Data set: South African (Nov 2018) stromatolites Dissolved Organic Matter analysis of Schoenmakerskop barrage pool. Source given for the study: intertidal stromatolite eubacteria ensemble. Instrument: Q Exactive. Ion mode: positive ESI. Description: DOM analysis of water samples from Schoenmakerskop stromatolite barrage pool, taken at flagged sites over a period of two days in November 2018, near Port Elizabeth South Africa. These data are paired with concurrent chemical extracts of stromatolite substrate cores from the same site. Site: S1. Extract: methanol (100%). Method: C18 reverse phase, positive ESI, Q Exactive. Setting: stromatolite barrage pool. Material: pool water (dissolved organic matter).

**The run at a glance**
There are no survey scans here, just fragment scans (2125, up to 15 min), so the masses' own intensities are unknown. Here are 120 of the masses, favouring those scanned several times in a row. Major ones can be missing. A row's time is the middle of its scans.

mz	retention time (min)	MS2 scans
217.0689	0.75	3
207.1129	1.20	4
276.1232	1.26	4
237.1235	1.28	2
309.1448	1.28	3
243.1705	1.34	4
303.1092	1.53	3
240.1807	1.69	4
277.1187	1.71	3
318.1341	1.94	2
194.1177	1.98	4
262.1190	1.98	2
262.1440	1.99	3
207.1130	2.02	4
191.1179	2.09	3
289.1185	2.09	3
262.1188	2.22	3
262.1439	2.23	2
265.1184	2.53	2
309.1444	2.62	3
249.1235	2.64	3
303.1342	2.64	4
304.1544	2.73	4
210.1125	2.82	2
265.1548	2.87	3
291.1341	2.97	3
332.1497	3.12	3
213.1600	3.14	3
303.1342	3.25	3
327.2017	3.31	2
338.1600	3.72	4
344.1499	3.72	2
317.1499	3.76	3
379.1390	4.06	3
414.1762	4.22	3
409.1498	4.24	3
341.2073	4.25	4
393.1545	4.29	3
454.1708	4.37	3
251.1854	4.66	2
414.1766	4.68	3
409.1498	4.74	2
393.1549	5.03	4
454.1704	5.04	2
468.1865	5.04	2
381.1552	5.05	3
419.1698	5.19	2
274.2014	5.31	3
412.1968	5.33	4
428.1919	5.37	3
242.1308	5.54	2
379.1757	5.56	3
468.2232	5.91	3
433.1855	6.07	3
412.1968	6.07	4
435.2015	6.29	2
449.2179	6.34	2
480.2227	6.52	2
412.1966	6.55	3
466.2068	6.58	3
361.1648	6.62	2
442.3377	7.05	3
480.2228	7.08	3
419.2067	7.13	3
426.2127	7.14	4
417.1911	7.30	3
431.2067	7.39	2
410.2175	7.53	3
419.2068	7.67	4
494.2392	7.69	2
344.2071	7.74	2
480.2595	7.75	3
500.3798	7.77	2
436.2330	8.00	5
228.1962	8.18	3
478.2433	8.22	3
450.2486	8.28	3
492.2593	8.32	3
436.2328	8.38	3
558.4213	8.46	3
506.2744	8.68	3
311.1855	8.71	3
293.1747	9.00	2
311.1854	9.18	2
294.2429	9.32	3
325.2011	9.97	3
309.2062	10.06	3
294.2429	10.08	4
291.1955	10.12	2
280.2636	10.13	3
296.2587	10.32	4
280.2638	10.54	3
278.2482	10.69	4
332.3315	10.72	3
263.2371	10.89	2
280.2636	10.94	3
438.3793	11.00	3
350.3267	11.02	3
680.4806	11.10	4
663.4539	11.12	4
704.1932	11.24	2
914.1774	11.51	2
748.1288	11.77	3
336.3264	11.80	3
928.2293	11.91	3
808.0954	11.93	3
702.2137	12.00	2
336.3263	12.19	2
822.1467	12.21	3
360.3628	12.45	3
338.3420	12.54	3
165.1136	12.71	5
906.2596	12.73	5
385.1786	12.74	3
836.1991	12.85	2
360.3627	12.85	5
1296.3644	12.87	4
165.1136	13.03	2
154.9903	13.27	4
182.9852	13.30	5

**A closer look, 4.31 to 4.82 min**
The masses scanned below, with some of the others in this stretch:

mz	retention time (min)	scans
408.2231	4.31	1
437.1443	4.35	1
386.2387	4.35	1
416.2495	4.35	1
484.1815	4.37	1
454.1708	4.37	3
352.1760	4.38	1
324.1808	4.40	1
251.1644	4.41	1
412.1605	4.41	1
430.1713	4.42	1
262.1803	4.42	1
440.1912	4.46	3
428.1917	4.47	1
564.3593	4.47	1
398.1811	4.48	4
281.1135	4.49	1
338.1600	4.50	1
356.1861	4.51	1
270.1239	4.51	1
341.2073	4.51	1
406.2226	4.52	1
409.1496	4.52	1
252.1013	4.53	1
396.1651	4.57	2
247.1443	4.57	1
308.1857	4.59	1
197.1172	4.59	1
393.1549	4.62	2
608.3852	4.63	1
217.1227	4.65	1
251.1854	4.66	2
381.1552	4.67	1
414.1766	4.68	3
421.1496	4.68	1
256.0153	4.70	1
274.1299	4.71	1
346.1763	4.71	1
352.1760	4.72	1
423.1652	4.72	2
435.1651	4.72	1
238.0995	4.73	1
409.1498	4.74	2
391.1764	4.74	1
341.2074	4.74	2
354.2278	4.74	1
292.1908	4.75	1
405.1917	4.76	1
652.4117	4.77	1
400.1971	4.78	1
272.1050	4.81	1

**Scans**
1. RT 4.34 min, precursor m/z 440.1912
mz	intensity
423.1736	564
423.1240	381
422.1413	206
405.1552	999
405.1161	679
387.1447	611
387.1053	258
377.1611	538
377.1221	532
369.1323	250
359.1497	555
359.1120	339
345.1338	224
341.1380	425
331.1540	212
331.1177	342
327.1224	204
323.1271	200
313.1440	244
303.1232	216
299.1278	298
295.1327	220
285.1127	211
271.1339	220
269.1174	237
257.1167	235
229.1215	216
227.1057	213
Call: Ion C21H30NO9+, likely [M+NH4]+ of C21H26O9; structure open.
Peaks:
227.1057 C15H15O2+
229.1215 C15H17O2+
257.1167 C16H17O3+
295.1327 C19H19O3+
299.1278 C18H19O4+
303.1232 C17H19O5+
313.1440 C19H21O4+
323.1271 C20H19O4+
327.1224 C19H19O5+
331.1177 C18H19O6+
331.1540 C19H23O5+
341.1380 C20H21O5+
345.1338 C19H21O6+
359.1120 C19H19O7+
359.1497 C20H23O6+
369.1323 C21H21O6+
377.1221 C19H21O8+
387.1447 C21H23O7+
405.1552 C21H25O8+

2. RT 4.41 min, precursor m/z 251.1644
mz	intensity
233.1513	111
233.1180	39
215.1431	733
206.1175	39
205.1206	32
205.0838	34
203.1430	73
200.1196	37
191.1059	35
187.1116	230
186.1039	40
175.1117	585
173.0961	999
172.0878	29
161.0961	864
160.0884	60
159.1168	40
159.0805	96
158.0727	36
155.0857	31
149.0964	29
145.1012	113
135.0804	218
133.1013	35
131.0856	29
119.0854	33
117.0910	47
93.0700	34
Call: The ion is C15H23O3+.
Peaks:
117.0910 C6H13O2+
135.0804 C9H11O+
145.1012 C11H13+
161.0961 C11H13O+
173.0961 C12H13O+
175.1117 C12H15O+
187.1116 C13H15O+
203.1430 C14H19O+
215.1431 C15H19O+

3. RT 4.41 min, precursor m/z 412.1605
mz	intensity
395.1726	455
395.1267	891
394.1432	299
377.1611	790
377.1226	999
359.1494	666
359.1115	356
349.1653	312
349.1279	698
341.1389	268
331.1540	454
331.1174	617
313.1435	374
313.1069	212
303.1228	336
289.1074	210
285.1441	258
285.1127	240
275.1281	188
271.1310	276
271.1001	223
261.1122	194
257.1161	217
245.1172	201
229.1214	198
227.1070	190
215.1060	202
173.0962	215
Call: Ion C19H26NO9+, likely [M+NH4]+ of C19H22O9; structure open.
Peaks:
173.0962 C12H13O+
215.1060 C14H15O2+
227.1070 C15H15O2+
229.1214 C15H17O2+
245.1172 C15H17O3+
261.1122 C15H17O4+
275.1281 C16H19O4+
285.1127 C17H17O4+
289.1074 C16H17O5+
303.1228 C17H19O5+
313.1069 C18H17O5+
331.1174 C18H19O6+
349.1279 C18H21O7+
359.1115 C19H19O7+
377.1226 C19H21O8+

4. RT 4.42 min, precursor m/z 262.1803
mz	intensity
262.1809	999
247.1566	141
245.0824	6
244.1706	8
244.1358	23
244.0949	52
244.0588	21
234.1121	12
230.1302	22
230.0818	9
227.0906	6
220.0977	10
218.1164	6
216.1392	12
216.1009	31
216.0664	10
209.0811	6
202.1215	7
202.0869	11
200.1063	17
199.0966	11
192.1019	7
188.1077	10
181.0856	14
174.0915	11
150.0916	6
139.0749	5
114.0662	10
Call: Best ion formula, uncertain: C16H24NO2+.
Peaks:
150.0916 C9H12NO+
174.0915 C11H12NO+
188.1077 C12H14NO+
192.1019 C11H14NO2+
200.1063 C13H14NO+
216.1392 C14H18NO+
230.1302 C15H18O2+•
247.1566 C15H21NO2+•
262.1809 C16H24NO2+ (precursor)

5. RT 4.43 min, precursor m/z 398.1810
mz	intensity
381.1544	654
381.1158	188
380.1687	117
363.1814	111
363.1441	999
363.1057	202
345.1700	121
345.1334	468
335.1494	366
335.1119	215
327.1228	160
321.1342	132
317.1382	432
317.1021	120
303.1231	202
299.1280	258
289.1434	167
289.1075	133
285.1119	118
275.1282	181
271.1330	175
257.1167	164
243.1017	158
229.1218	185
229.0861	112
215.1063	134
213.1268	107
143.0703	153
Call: The ion is C19H28NO8+.
Peaks:
143.0703 C7H11O3+
213.1268 C15H17O+
215.1063 C14H15O2+
229.1218 C15H17O2+
257.1167 C16H17O3+
271.1330 C17H19O3+
275.1282 C16H19O4+
285.1119 C17H17O4+
289.1075 C16H17O5+
289.1434 C17H21O4+
299.1280 C18H19O4+
303.1231 C17H19O5+
317.1021 C17H17O6+
317.1382 C18H21O5+
321.1342 C17H21O6+
327.1228 C19H19O5+
335.1119 C17H19O7+
335.1494 C18H23O6+
345.1334 C19H21O6+
363.1441 C19H23O7+
381.1544 C19H25O8+

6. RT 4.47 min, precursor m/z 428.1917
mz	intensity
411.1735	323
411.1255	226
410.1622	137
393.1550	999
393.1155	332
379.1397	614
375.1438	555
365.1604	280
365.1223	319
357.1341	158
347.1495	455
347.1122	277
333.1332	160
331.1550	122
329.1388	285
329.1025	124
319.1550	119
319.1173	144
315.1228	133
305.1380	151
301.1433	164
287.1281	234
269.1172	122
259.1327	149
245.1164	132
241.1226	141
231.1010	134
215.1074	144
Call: Ion C20H30NO9+, likely [M+NH4]+ of C20H26O9; structure open.
Peaks:
215.1074 C14H15O2+
231.1010 C14H15O3+
245.1164 C15H17O3+
259.1327 C16H19O3+
269.1172 C17H17O3+
287.1281 C17H19O4+
301.1433 C18H21O4+
305.1380 C17H21O5+
315.1228 C18H19O5+
319.1173 C17H19O6+
319.1550 C18H23O5+
329.1025 C18H17O6+
329.1388 C19H21O5+
331.1550 C19H23O5+
333.1332 C18H21O6+
347.1122 C18H19O7+
347.1495 C19H23O6+
357.1341 C20H21O6+
365.1223 C18H21O8+
365.1604 C19H25O7+
375.1438 C20H23O7+
379.1397 C19H23O8+
393.1550 C20H25O8+

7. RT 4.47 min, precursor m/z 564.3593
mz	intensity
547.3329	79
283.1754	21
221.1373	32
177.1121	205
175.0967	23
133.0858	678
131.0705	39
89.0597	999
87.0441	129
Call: dodecaethylene glycol, C24H50O13, [M+NH4]+, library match (level 2). SMILES OCCOCCOCCOCCOCCOCCOCCOCCOCCOCCOCCOCCO.
Peaks:
87.0441 C4H7O2+
89.0597 C4H9O2+ from *CCOCCO
131.0705 C6H11O3+
133.0858 C6H13O3+ from *CCOCCOCCO
175.0967 C8H15O4+
177.1121 C8H17O4+ from *CCOCCOCCOCCO
547.3329 C24H51O13+

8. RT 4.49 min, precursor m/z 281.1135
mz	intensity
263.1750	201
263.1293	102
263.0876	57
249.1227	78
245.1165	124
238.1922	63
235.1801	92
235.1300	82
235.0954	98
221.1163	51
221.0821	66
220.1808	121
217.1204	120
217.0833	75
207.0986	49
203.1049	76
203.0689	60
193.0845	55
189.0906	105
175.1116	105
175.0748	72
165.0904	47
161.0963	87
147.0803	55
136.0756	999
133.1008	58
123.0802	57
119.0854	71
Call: Ion C13H17N2O5+, likely [M+H]+ of C13H16N2O5; structure open.
Peaks:
119.0854 C9H11+
123.0802 C8H11O+
133.1008 C10H13+
136.0756 C8H10NO+
147.0803 C10H11O+
161.0963 C11H13O+
165.0904 C10H13O2+
175.0748 C11H11O2+
175.1116 C12H15O+
189.0906 C12H13O2+

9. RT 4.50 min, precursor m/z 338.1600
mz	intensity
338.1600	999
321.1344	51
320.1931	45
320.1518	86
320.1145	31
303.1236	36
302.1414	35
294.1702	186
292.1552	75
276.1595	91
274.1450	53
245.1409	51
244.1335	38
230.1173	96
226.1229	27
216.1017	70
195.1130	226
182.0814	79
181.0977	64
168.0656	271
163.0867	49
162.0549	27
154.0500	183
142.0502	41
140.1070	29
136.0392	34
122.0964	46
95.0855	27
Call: Ion C17H24NO6+, likely [M+H]+ of C17H23NO6; structure open.
Peaks:
95.0855 C7H11+
122.0964 C8H12N+
136.0392 C7H6NO2+
140.1070 C8H14NO+
142.0502 C6H8NO3+
154.0500 C7H8NO3+
162.0549 C9H8NO2+
168.0656 C8H10NO3+
182.0814 C9H12NO3+
216.1017 C13H14NO2+
226.1229 C15H16NO+
230.1173 C14H16NO2+
244.1335 C15H18NO2+
245.1409 C15H19NO2+•
276.1595 C16H22NO3+
292.1552 C16H22NO4+
294.1702 C16H24NO4+
303.1236 C17H19O5+
338.1600 C17H24NO6+ (precursor)

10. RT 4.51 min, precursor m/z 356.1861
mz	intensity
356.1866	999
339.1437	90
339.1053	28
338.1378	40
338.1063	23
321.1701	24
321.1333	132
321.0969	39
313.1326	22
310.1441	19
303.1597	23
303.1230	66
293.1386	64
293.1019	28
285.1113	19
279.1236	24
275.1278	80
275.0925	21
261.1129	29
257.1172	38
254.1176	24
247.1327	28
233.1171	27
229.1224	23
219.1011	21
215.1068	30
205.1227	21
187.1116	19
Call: Mass differences fit C2H6O to 310.1441.

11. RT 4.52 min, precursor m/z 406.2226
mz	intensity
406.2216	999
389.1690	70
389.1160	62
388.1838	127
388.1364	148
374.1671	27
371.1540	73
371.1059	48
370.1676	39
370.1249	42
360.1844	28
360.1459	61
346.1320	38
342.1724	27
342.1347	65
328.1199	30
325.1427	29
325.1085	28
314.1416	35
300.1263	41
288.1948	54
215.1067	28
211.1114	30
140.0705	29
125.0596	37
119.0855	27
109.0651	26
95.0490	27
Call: Low-mass fragments fit 140.0705 C7H10NO2+, 125.0596 C7H9O2+, 119.0855 C9H11+, 109.0651 C7H9O+, 95.0490 C6H7O+.

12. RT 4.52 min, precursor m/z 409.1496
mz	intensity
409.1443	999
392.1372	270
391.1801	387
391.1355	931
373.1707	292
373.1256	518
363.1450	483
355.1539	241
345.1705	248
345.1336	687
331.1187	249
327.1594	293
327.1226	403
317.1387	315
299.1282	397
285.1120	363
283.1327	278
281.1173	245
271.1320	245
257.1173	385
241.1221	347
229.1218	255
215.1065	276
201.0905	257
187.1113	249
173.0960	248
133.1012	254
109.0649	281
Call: Mass differences fit CH2O2 to 363.1450, CH2O2 + H2O to 345.1336. Low-mass fragments fit 133.1012 C10H13+, 109.0649 C7H9O+.

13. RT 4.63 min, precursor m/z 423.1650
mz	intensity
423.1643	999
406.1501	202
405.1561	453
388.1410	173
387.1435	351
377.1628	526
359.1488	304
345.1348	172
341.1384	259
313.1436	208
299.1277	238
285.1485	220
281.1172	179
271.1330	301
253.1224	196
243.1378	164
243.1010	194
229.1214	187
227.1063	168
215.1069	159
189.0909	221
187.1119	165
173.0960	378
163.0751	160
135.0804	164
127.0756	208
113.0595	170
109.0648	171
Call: Ion C21H27O9+, likely [M+H]+ of C21H26O9; structure open.
Peaks:
109.0648 C7H9O+
113.0595 C6H9O2+
127.0756 C7H11O2+
135.0804 C9H11O+
163.0751 C10H11O2+
173.0960 C12H13O+
187.1119 C13H15O+
189.0909 C12H13O2+
215.1069 C14H15O2+
227.1063 C15H15O2+
229.1214 C15H17O2+
243.1010 C15H15O3+
243.1378 C16H19O2+
253.1224 C17H17O2+
271.1330 C17H19O3+
281.1172 C18H17O3+
285.1485 C18H21O3+
299.1277 C18H19O4+
313.1436 C19H21O4+
341.1384 C20H21O5+
359.1488 C20H23O6+
387.1435 C21H23O7+
423.1643 C21H27O9+ (precursor)

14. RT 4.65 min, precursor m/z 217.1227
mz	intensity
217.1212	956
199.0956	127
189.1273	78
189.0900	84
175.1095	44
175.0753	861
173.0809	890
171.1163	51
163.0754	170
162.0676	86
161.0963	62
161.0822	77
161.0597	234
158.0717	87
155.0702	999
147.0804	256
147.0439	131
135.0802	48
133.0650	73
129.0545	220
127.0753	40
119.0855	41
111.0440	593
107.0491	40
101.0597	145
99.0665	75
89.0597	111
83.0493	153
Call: Best ion formula, uncertain: C14H17O2+. This spectrum alone may not be enough to confirm it.
Peaks:
83.0493 C5H7O+
101.0597 C5H9O2+
111.0440 C6H7O2+
119.0855 C9H11+
127.0753 C7H11O2+
133.0650 C9H9O+
135.0802 C9H11O+
147.0439 C9H7O2+
147.0804 C10H11O+
161.0597 C10H9O2+
161.0963 C11H13O+
163.0754 C10H11O2+
171.1163 C13H15+
175.0753 C11H11O2+
189.0900 C12H13O2+
189.1273 C13H17O+
217.1212 C14H17O2+ (precursor)

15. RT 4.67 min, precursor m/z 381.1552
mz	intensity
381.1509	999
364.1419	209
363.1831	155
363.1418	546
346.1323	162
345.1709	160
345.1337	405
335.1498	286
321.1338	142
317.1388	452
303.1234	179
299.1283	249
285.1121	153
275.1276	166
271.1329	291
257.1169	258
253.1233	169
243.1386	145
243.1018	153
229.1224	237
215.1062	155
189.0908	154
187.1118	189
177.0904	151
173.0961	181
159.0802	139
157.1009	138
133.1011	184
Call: Mass differences fit 2 H2O to 345.1337, CH2O2 to 335.1498, C2H4O2 to 321.1338, CH2O2 + H2O to 317.1388. Low-mass fragments fit 157.1009 C12H13+, 133.1011 C10H13+.

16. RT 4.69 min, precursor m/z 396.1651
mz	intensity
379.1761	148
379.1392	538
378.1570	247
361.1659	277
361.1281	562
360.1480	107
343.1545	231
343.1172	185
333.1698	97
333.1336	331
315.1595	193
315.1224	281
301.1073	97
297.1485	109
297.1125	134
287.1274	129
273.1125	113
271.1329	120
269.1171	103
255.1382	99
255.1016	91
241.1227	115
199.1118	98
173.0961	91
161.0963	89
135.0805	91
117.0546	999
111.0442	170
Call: Ion C19H26NO8+, likely [M+NH4]+ of C19H22O8; structure open.
Peaks:
111.0442 C6H7O2+
117.0546 C5H9O3+
135.0805 C9H11O+
161.0963 C11H13O+
173.0961 C12H13O+
199.1118 C14H15O+
241.1227 C16H17O2+
255.1016 C16H15O3+
255.1382 C17H19O2+
269.1171 C17H17O3+
271.1329 C17H19O3+
273.1125 C16H17O4+
287.1274 C17H19O4+
297.1125 C18H17O4+
301.1073 C17H17O5+
315.1224 C18H19O5+
333.1336 C18H21O6+
343.1172 C19H19O6+
361.1281 C19H21O7+
379.1392 C19H23O8+

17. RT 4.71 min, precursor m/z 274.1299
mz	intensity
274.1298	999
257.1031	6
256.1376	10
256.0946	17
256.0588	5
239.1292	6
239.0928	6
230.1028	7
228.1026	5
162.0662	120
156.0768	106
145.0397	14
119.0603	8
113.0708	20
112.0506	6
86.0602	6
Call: [M+H]+ of C13H15N5O2, probably 6-anilino-4-morpholin-4-yl-1H-1,3,5-triazin-2-one, O=c1nc(N2CCOCC2)nc(Nc2ccccc2)[nH]1.
Chance of each structure for C13H15N5O2 [M+H]+:
6-anilino-4-morpholin-4-yl-1H-1,3,5-triazin-2-one, O=c1nc(N2CCOCC2)nc(Nc2ccccc2)[nH]1 (0.70)
something else (0.30)
Peaks:
86.0602 C4H8NO+ from *N1CCOCC1
112.0506 C4H6N3O+
113.0708 C5H9N2O+
119.0603 C7H7N2+
145.0397 C8H5N2O+
156.0768 C6H10N3O2+
162.0662 C8H8N3O+
230.1028 C11H12N5O+
239.0928 C13H11N4O+
256.0946 C13H12N4O2+•
257.1031 C13H13N4O2+
274.1298 C13H16N5O2+ (precursor)

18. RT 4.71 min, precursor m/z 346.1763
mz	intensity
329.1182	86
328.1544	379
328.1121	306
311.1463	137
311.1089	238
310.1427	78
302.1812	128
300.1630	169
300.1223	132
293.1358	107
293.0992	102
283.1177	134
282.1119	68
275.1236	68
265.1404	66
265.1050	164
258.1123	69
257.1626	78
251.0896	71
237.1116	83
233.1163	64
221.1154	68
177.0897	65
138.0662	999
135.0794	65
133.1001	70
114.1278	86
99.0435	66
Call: Low-mass fragments fit 138.0662 C6H8N3O+, 114.1278 C7H16N+.

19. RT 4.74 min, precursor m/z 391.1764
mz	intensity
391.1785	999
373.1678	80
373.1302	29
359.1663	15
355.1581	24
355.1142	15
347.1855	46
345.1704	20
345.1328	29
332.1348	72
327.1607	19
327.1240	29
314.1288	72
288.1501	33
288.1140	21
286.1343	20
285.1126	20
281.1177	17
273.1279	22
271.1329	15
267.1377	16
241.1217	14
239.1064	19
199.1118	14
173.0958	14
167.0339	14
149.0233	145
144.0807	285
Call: Mass differences fit CO2 to 347.1855. Ranked ion formulas (unconfirmed): C22H23N4O3+, score 0.67. Top candidate: [M+H]+ of C22H22N4O3. Assuming C22H23N4O3+: assigned ions: 347.1855 C21H23N4O+, 345.1704 C21H21N4O+, 327.1607 C21H19N4+, 327.1240 C20H15N4O+, 314.1288 C20H16N3O+, 288.1501 C19H18N3+, 288.1140 C18H14N3O+, 286.1343 C19H16N3+, 285.1126 C18H13N4+, 281.1177 C18H17O3+, 273.1279 C20H17O+, 271.1329 C17H19O3+, 267.1377 C18H19O2+, 241.1217 C16H17O2+, 239.1064 C16H15O2+, 199.1118 C14H15O+, 173.0958 C12H13O+, 149.0233 C8H5O3+, 144.0807 C10H10N+.

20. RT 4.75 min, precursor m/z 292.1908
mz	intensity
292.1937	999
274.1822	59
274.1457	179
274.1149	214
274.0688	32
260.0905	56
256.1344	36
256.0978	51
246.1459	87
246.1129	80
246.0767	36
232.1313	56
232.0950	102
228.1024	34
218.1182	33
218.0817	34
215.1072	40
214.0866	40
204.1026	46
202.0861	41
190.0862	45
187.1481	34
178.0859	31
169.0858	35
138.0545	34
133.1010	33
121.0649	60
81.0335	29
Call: Low-mass fragments fit 138.0545 C7H8NO2+, 133.1010 C10H13+, 121.0649 C8H9O+, 81.0335 C5H5O+.

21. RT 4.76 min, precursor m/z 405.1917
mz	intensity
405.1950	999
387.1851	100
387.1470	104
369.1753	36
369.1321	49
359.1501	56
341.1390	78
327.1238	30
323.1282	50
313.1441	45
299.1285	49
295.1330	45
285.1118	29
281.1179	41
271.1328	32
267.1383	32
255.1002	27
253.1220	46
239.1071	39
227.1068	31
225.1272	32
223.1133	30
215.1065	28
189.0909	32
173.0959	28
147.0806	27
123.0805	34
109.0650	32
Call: Mass differences fit C2H6O to 359.1501, C6H12O6 to 225.1272. Low-mass fragments fit 123.0805 C8H11O+, 109.0650 C7H9O+.

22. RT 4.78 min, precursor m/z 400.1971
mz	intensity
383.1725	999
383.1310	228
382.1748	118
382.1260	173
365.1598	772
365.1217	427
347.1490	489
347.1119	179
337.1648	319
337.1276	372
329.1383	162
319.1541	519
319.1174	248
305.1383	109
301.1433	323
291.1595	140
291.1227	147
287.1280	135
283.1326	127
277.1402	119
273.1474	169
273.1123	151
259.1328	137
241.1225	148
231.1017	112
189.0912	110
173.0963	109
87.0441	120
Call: Ion C19H30NO8+, likely [M+NH4]+ of C19H26O8; structure open.
Peaks:
87.0441 C4H7O2+
173.0963 C12H13O+
189.0912 C12H13O2+
241.1225 C16H17O2+
259.1328 C16H19O3+
273.1123 C16H17O4+
283.1326 C18H19O3+
287.1280 C17H19O4+
291.1227 C16H19O5+
291.1595 C17H23O4+
301.1433 C18H21O4+
305.1383 C17H21O5+
319.1174 C17H19O6+
319.1541 C18H23O5+
329.1383 C19H21O5+
337.1276 C17H21O7+
337.1648 C18H25O6+
347.1490 C19H23O6+
365.1598 C19H25O7+

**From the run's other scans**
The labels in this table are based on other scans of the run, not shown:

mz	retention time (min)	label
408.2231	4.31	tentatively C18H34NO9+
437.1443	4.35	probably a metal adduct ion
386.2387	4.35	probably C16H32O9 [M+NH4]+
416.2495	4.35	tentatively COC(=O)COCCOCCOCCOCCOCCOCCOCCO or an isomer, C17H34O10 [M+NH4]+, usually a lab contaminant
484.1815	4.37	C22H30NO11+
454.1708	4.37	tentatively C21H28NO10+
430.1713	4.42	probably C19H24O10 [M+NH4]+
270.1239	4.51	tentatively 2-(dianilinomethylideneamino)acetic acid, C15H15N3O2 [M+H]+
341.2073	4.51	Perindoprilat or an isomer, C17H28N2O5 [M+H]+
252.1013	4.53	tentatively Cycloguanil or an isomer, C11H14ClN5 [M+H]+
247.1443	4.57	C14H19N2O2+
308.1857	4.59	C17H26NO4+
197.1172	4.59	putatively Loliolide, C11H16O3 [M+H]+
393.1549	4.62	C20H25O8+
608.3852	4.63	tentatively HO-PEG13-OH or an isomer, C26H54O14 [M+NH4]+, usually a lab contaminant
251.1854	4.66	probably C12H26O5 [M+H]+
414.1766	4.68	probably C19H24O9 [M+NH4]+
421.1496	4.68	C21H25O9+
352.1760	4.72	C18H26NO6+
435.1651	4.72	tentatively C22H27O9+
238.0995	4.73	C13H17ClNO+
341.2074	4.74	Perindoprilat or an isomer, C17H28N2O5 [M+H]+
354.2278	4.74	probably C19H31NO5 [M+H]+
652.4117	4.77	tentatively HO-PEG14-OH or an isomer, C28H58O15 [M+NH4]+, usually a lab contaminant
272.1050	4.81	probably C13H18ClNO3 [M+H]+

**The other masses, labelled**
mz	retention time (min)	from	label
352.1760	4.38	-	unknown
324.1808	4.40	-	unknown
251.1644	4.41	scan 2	C15H23O3+
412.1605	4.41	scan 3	probably C19H22O9 [M+NH4]+
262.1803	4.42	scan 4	tentatively C16H24NO2+
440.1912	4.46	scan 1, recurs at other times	probably C21H26O9 [M+NH4]+ (perhaps background, or a peak's tail)
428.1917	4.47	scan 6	probably C20H26O9 [M+NH4]+
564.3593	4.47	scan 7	putatively dodecaethylene glycol, C24H50O13 [M+NH4]+, usually a lab contaminant
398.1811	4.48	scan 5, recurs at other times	C19H28NO8+ (perhaps background, or a peak's tail)
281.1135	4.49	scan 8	probably C13H16N2O5 [M+H]+
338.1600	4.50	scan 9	probably C17H23NO6 [M+H]+
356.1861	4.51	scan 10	unknown
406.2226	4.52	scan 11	unknown
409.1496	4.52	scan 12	unknown
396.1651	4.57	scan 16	probably C19H22O8 [M+NH4]+
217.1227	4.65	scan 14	tentatively C14H17O2+
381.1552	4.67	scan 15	unknown
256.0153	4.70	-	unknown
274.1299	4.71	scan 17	likely 6-anilino-4-morpholin-4-yl-1H-1,3,5-triazin-2-one, C13H15N5O2 [M+H]+
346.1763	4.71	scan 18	unknown
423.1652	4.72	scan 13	probably C21H26O9 [M+H]+
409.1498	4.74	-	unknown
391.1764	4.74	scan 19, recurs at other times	unknown (perhaps background, or a peak's tail)
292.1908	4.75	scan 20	unknown
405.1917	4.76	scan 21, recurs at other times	unknown (perhaps background, or a peak's tail)
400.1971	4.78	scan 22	probably C19H26O8 [M+NH4]+